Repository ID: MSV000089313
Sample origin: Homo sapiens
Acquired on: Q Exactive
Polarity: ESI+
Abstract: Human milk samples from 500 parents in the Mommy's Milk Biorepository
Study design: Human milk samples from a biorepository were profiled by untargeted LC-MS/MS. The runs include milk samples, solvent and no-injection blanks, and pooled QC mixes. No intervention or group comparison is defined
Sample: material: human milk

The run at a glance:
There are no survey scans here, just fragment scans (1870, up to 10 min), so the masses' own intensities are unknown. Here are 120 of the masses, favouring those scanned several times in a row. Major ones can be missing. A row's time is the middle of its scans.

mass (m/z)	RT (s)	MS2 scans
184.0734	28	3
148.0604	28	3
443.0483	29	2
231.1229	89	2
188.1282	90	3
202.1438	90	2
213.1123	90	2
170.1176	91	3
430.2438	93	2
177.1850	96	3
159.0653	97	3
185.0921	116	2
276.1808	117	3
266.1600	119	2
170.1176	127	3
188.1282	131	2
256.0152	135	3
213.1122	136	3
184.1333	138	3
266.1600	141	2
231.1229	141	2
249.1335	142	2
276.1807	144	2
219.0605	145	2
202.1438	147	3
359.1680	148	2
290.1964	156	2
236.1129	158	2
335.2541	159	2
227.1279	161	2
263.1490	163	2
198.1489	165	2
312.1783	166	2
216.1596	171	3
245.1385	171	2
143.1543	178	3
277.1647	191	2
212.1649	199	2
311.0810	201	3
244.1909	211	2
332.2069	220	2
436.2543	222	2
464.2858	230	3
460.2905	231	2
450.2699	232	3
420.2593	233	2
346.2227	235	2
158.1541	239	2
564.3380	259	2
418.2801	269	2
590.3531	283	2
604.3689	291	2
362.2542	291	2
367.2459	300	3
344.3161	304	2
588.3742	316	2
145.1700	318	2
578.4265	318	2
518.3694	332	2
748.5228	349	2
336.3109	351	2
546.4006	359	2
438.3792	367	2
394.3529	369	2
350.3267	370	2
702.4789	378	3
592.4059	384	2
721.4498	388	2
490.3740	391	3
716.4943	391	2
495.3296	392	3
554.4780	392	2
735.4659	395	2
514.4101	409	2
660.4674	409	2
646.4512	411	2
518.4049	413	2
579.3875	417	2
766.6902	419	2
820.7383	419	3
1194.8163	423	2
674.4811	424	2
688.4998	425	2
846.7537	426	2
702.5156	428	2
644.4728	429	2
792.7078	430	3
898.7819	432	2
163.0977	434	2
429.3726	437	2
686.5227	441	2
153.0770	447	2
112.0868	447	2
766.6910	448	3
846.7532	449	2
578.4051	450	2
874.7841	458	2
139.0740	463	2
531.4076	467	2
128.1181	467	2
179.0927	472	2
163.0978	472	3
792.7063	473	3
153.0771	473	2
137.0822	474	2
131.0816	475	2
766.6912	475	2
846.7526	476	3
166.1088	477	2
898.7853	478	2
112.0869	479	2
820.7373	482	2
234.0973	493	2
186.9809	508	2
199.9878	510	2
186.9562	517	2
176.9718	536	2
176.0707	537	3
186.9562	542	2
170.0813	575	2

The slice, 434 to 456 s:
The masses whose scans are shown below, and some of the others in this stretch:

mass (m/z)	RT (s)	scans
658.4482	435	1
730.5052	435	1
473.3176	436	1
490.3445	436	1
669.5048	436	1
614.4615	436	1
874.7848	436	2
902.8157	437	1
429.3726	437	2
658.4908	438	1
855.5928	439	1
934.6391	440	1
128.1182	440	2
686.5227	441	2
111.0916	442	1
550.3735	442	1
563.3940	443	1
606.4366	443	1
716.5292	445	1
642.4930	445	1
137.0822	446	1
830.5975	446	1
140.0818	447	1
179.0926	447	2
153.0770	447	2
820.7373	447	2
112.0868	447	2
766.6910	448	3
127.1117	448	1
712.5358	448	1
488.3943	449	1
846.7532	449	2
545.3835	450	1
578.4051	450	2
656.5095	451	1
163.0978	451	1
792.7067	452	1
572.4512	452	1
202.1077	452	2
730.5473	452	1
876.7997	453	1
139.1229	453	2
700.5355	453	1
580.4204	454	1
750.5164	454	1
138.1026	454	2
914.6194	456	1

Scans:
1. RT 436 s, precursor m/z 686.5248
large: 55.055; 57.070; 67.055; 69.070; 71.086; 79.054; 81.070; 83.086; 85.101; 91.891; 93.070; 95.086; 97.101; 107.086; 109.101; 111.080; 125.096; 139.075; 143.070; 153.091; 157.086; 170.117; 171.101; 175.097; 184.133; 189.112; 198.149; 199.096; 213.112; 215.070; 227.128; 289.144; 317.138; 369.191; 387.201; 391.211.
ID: Fragments with one fitting formula: 171.101 C9H15O3+, 170.117 C9H16NO2+, 157.086 C8H13O3+, 143.070 C7H11O3+, 125.096 C8H13O+, 111.080 C7H11O+, 109.101 C8H13+, 107.086 C8H11+, 97.101 C7H13+, 95.086 C7H11+, 93.070 C7H9+, 85.101 C6H13+, 83.086 C6H11+, 81.070 C6H9+, 79.054 C6H7+, 71.086 C5H11+, 69.070 C5H9+, 67.055 C5H7+, 57.070 C4H9+, 55.055 C4H7+. No confident formula. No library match.

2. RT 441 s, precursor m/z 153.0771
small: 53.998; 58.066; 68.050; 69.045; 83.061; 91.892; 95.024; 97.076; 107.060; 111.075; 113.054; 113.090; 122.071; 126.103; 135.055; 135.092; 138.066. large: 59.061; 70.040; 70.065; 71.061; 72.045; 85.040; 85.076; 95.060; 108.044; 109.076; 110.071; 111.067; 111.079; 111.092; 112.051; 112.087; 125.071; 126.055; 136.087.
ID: Ion formula probably C6H9N4O+.
Annotated peaks: 58.066 C3H8N+; 59.061 C2H7N2+; 68.050 C4H6N+; 69.045 C3H5N2+; 70.065 C4H8N+; 71.061 C3H7N2+; 72.045 C3H6NO+; 83.061 C4H7N2+; 85.040 C3H5N2O+; 85.076 C4H9N2+; 95.024 C4H3N2O+; 95.060 C5H7N2+; 97.076 C5H9N2+; 110.071 C5H8N3+; 111.067 C4H7N4+; 112.051 C4H6N3O+

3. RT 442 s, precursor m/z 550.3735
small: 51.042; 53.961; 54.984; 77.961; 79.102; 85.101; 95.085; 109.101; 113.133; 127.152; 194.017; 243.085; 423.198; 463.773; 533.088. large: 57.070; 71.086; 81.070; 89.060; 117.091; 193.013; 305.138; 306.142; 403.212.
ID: Ion formula probably C31H52NO7+.
Annotated peaks: 57.070 C4H9+; 71.086 C5H11+; 81.070 C6H9+; 85.101 C6H13+; 95.085 C7H11+; 109.101 C8H13+; 113.133 C8H17+; 117.091 C6H13O2+; 193.013 C9H5O5+; 305.138 C17H21O5+

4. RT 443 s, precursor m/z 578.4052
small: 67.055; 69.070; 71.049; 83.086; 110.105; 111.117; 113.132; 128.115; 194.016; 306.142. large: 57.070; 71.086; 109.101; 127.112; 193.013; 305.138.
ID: C33H56NO7+; most likely C33H52O7 as [M+NH4]+. No structure assigned. Class: Benzene and substituted derivatives.
Annotated peaks: 57.070 C4H9+; 69.070 C5H9+; 71.086 C5H11+; 83.086 C6H11+; 109.101 C8H13+; 127.112 C8H15O+; 193.013 C9H5O5+; 305.138 C17H21O5+

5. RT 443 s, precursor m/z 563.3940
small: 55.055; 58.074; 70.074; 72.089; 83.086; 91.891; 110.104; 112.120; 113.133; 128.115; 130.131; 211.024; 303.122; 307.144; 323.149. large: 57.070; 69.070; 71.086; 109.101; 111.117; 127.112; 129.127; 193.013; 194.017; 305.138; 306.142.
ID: C33H55O7+; most likely C33H54O7 as [M+H]+. No structure assigned. Class: Benzene and substituted derivatives.
Annotated peaks: 55.055 C4H7+; 57.070 C4H9+; 69.070 C5H9+; 71.086 C5H11+; 109.101 C8H13+; 111.117 C8H15+; 113.133 C8H17+; 127.112 C8H15O+; 129.127 C8H17O+; 193.013 C9H5O5+; 305.138 C17H21O5+

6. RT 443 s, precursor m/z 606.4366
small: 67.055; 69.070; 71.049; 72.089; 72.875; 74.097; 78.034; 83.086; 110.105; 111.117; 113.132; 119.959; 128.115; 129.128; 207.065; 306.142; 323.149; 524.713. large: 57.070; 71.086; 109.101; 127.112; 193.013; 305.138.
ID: Ion formula probably C35H60NO7+.
Chance of each structure for C35H56O7 [M+NH4]+: CCC(=O)OC1CC2C(=O)OCC3C(CCC4(C)C(C(C)C5OC5C(CC)C(C)C)CCC34)C2(C)CC1OC(=O)CC: 14%; CCC(=O)OC1CC2C(=O)COC3C(CCC4(C)C(C(C)C5OC5C(CC)C(C)C)CCC34)C2(C)CC1OC(=O)CC: 7%; something else: 79%
Annotated peaks: 57.070 C4H9+; 69.070 C5H9+; 71.086 C5H11+; 109.101 C8H13+; 113.132 C8H17+; 127.112 C8H15O+; 193.013 C9H5O5+; 305.138 C17H21O5+

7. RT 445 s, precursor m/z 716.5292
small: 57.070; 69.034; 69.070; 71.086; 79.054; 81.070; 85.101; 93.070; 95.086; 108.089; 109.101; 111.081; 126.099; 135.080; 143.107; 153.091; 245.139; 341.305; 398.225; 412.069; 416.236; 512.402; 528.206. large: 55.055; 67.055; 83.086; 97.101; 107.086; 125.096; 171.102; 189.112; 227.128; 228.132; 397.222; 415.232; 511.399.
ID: Ion formula probably C39H74NO10+.
Annotated peaks: 55.055 C4H7+; 57.070 C4H9+; 67.055 C5H7+; 71.086 C5H11+; 79.054 C6H7+; 81.070 C6H9+; 83.086 C6H11+; 85.101 C6H13+; 95.086 C7H11+; 97.101 C7H13+; 107.086 C8H11+; 109.101 C8H13+; 125.096 C8H13O+; 135.080 C9H11O+; 153.091 C9H13O2+; 171.102 C9H15O3+; 189.112 C9H17O4+; 227.128 C12H19O4+; 245.139 C12H21O5+; 415.232 C21H35O8+; 511.399 C30H55O6+

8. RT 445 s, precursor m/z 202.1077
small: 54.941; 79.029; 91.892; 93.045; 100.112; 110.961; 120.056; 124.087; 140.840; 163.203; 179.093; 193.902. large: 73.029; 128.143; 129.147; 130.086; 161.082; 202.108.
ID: The ion is C9H16NO4+. A better scan would help confirm this.

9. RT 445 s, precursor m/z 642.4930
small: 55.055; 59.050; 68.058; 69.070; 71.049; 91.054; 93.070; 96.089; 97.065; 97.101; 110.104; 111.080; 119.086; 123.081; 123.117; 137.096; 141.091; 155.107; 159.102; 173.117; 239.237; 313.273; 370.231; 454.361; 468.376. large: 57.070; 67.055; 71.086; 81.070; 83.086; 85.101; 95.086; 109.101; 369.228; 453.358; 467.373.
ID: C36H68NO8+; most likely C36H64O8 as [M+NH4]+. No structure assigned. Class: Glycerolipids.
Annotated peaks: 57.070 C4H9+; 67.055 C5H7+; 69.070 C5H9+; 71.086 C5H11+; 81.070 C6H9+; 83.086 C6H11+; 85.101 C6H13+; 95.086 C7H11+; 97.101 C7H13+; 109.101 C8H13+; 119.086 C9H11+; 123.117 C9H15+; 141.091 C8H13O2+; 155.107 C9H15O2+; 159.102 C8H15O3+; 173.117 C9H17O3+; 369.228 C20H33O6+; 453.358 C27H49O5+; 467.373 C28H51O5+

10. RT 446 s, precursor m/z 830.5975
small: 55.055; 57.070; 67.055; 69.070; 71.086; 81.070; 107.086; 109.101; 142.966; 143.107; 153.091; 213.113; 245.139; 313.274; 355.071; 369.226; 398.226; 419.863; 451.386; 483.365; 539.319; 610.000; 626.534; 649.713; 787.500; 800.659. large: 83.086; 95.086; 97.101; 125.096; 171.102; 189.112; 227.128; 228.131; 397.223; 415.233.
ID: Ion formula probably C45H84NO12+.
Annotated peaks: 55.055 C4H7+; 57.070 C4H9+; 67.055 C5H7+; 69.070 C5H9+; 71.086 C5H11+; 81.070 C6H9+; 83.086 C6H11+; 95.086 C7H11+; 97.101 C7H13+; 107.086 C8H11+; 109.101 C8H13+; 125.096 C8H13O+; 143.107 C8H15O2+; 153.091 C9H13O2+; 171.102 C9H15O3+; 189.112 C9H17O4+; 213.113 C11H17O4+; 227.128 C12H19O4+; 245.139 C12H21O5+; 313.274 C19H37O3+; 369.226 C20H33O6+; 397.223 C21H33O7+; 415.233 C21H35O8+; 626.534 C37H72NO6+

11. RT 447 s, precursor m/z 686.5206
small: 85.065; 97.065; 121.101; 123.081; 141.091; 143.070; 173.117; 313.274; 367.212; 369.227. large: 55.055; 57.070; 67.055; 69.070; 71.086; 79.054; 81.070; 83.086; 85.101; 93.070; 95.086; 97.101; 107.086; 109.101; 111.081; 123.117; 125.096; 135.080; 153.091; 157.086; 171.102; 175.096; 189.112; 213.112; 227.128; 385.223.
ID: Ion formula probably C38H72NO9+.
Annotated peaks: 55.055 C4H7+; 57.070 C4H9+; 67.055 C5H7+; 69.070 C5H9+; 71.086 C5H11+; 79.054 C6H7+; 81.070 C6H9+; 83.086 C6H11+; 85.065 C5H9O+; 85.101 C6H13+; 93.070 C7H9+; 95.086 C7H11+; 97.065 C6H9O+; 97.101 C7H13+; 107.086 C8H11+; 109.101 C8H13+; 111.081 C7H11O+; 121.101 C9H13+; 123.081 C8H11O+; 123.117 C9H15+; 125.096 C8H13O+; 135.080 C9H11O+; 141.091 C8H13O2+; 143.070 C7H11O3+; 153.091 C9H13O2+; 157.086 C8H13O3+; 171.102 C9H15O3+; 173.117 C9H17O3+; 175.096 C8H15O4+; 189.112 C9H17O4+; 213.112 C11H17O4+; 227.128 C12H19O4+; 313.274 C19H37O3+; 367.212 C20H31O6+; 369.227 C20H33O6+; 385.223 C20H33O7+

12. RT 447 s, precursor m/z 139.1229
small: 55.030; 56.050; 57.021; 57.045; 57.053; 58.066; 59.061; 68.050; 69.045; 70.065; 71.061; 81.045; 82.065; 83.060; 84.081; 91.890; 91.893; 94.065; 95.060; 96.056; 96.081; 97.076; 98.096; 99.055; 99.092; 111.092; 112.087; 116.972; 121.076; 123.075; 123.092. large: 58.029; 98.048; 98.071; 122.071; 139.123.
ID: Ion formula probably C8H15N2+. The call may need more than this one scan.

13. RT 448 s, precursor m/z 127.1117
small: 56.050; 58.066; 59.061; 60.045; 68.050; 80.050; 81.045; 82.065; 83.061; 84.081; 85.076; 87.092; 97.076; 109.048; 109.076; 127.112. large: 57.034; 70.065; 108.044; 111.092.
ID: Fragments with one fitting formula: 111.092 C6H11N2+, 85.076 C4H9N2+, 70.065 C4H8N+, 59.061 C2H7N2+, 57.034 C3H5O+. Often a marker: 70.065 (proline immonium); isomers are possible. No confident formula. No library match.

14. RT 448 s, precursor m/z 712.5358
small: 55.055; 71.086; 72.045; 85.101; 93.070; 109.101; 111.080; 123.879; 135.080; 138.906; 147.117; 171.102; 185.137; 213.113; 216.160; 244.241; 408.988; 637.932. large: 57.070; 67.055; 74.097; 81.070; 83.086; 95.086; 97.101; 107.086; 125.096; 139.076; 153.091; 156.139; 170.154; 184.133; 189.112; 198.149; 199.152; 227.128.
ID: Tentative formulas, best first: C40H74NO9+ 0.88. The first would be C40H73NO9 as [M+H]+. Assuming C40H74NO9+: peaks explained: 227.128 C12H19O4+, 216.160 C11H22NO3+, 213.113 C11H17O4+, 198.149 C11H20NO2+, 189.112 C9H17O4+, 184.133 C10H18NO2+, 171.102 C9H15O3+, 170.154 C10H20NO+, 156.139 C9H18NO+, 153.091 C9H13O2+, 147.117 C11H15+, 139.076 C8H11O2+, 135.080 C9H11O+, 125.096 C8H13O+, 111.080 C7H11O+, 109.101 C8H13+, 107.086 C8H11+, 97.101 C7H13+, 95.086 C7H11+, 93.070 C7H9+, 85.101 C6H13+, 83.086 C6H11+, 81.070 C6H9+, 74.097 C4H12N+, 72.045 C3H6NO+, 71.086 C5H11+, 67.055 C5H7+, 57.070 C4H9+, 55.055 C4H7+. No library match.

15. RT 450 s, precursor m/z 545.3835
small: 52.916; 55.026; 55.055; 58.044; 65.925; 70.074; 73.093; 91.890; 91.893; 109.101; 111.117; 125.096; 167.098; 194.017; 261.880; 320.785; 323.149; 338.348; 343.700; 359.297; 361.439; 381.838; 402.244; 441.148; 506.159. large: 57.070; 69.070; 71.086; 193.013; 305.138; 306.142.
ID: The ion is C33H53O6+.
Annotated peaks: 55.055 C4H7+; 57.070 C4H9+; 69.070 C5H9+; 71.086 C5H11+; 111.117 C8H15+; 193.013 C9H5O5+; 305.138 C17H21O5+; 323.149 C17H23O6+

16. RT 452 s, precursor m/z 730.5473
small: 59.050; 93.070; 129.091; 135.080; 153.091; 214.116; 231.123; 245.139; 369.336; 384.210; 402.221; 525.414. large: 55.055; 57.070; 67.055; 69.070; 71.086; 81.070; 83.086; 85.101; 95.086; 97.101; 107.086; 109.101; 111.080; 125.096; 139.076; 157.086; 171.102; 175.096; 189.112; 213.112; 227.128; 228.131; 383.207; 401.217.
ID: Tentative formulas, best first: C40H76NO10+ 0.81. Assuming C40H76NO10+: assigned ions: 525.414 C31H57O6+, 401.217 C20H33O8+, 383.207 C20H31O7+, 369.336 C23H45O3+, 245.139 C12H21O5+, 231.123 C11H19O5+, 227.128 C12H19O4+, 213.112 C11H17O4+, 189.112 C9H17O4+, 175.096 C8H15O4+, 171.102 C9H15O3+, 157.086 C8H13O3+, 153.091 C9H13O2+, 139.076 C8H11O2+, 135.080 C9H11O+, 129.091 C7H13O2+, 125.096 C8H13O+, 111.080 C7H11O+, 109.101 C8H13+, 107.086 C8H11+, 97.101 C7H13+, 95.086 C7H11+, 93.070 C7H9+, 85.101 C6H13+, 83.086 C6H11+, 81.070 C6H9+, 71.086 C5H11+, 69.070 C5H9+, 67.055 C5H7+, 59.050 C3H7O+, 57.070 C4H9+, 55.055 C4H7+. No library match.

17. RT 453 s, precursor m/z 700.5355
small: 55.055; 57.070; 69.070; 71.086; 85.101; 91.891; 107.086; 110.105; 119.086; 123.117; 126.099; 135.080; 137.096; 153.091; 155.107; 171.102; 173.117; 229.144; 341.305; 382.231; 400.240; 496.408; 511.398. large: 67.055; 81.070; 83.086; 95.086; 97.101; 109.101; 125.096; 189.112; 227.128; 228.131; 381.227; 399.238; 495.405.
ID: Tentative formulas, best first: C39H74NO9+ 0.85. The first would be C39H73NO9 as [M+H]+. Assuming C39H74NO9+: assigned ions: 511.398 C30H55O6+, 495.405 C30H55O5+, 399.238 C21H35O7+, 381.227 C21H33O6+, 227.128 C12H19O4+, 189.112 C9H17O4+, 173.117 C9H17O3+, 171.102 C9H15O3+, 155.107 C9H15O2+, 153.091 C9H13O2+, 135.080 C9H11O+, 125.096 C8H13O+, 119.086 C9H11+, 109.101 C8H13+, 107.086 C8H11+, 97.101 C7H13+, 95.086 C7H11+, 85.101 C6H13+, 83.086 C6H11+, 81.070 C6H9+, 71.086 C5H11+, 67.055 C5H7+, 57.070 C4H9+, 55.055 C4H7+. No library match.

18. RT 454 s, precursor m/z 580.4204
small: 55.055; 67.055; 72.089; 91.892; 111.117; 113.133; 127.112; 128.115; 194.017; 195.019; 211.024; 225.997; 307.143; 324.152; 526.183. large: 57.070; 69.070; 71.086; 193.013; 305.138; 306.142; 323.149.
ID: C33H58NO7+; most likely C33H54O7 as [M+NH4]+. No structure assigned. Class: Benzene and substituted derivatives.
Annotated peaks: 57.070 C4H9+; 69.070 C5H9+; 71.086 C5H11+; 113.133 C8H17+; 193.013 C9H5O5+; 305.138 C17H21O5+; 323.149 C17H23O6+

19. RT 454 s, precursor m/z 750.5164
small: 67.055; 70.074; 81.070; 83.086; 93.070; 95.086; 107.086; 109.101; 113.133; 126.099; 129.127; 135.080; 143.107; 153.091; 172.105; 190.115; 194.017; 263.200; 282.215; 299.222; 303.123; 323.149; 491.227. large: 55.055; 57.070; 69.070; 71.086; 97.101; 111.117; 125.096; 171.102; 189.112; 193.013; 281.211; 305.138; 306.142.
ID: Tentative formulas, best first: C42H72NO10+ 0.60. The first would be C42H71NO10 as [M+H]+. Assuming C42H72NO10+: fragments: 323.149 C17H23O6+, 305.138 C17H21O5+, 303.123 C17H19O5+, 281.211 C17H29O3+, 193.013 C9H5O5+, 189.112 C9H17O4+, 171.102 C9H15O3+, 129.127 C8H17O+, 125.096 C8H13O+, 113.133 C8H17+, 111.117 C8H15+, 109.101 C8H13+, 107.086 C8H11+, 97.101 C7H13+, 93.070 C7H9+, 83.086 C6H11+, 81.070 C6H9+, 71.086 C5H11+, 69.070 C5H9+, 67.055 C5H7+, 57.070 C4H9+, 55.055 C4H7+. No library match.

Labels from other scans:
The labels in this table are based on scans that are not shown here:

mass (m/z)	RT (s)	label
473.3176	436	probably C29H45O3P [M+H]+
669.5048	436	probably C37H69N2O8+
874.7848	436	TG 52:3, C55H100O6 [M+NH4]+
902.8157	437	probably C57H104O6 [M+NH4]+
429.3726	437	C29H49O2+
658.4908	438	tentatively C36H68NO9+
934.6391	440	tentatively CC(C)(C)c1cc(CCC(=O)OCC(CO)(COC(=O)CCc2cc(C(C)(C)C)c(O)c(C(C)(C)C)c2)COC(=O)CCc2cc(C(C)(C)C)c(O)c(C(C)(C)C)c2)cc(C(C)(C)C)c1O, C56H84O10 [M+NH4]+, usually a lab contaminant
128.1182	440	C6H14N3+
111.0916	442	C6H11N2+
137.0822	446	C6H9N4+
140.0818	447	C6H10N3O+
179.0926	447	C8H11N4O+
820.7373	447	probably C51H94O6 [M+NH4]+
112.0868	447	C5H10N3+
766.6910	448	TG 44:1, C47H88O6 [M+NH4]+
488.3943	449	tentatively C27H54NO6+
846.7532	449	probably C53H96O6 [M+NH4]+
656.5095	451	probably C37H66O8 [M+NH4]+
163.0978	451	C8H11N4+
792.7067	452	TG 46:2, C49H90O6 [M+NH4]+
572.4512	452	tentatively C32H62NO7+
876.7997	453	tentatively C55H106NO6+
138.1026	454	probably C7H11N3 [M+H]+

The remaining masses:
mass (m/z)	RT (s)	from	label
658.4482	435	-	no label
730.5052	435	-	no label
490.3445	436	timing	probably [M+NH4]+ of the molecule that gives 473.3176 (C29H45O3P)
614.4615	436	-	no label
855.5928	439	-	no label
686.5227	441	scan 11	tentatively C38H72NO9+
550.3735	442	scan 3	tentatively C31H52NO7+
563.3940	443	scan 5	probably C33H54O7 [M+H]+
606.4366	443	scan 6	tentatively C35H60NO7+
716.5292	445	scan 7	tentatively C39H74NO10+
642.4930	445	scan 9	probably C36H64O8 [M+NH4]+
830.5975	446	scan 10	tentatively C45H84NO12+
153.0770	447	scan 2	tentatively C6H9N4O+
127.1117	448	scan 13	no label
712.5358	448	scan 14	no label
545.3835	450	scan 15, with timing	probably [M+H-H2O]+ of the molecule that gives 580.4204 (C33H54O7)
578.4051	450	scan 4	probably C33H52O7 [M+NH4]+
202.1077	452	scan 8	probably C9H16NO4+
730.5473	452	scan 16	no label
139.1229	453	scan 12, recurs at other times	tentatively C8H15N2+ (perhaps background, or a peak's tail)
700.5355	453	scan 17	no label
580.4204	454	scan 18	probably C33H54O7 [M+NH4]+
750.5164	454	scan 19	no label
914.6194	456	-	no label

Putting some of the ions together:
- At 436 s, 2 masses probably come from one molecule, C29H45O3P: 473.3176 [M+H]+ and 490.3445 [M+NH4]+.
- At 454 s, 2 masses probably come from one molecule, C33H54O7: 580.4204 [M+NH4]+ and 545.3835 [M+H-H2O]+.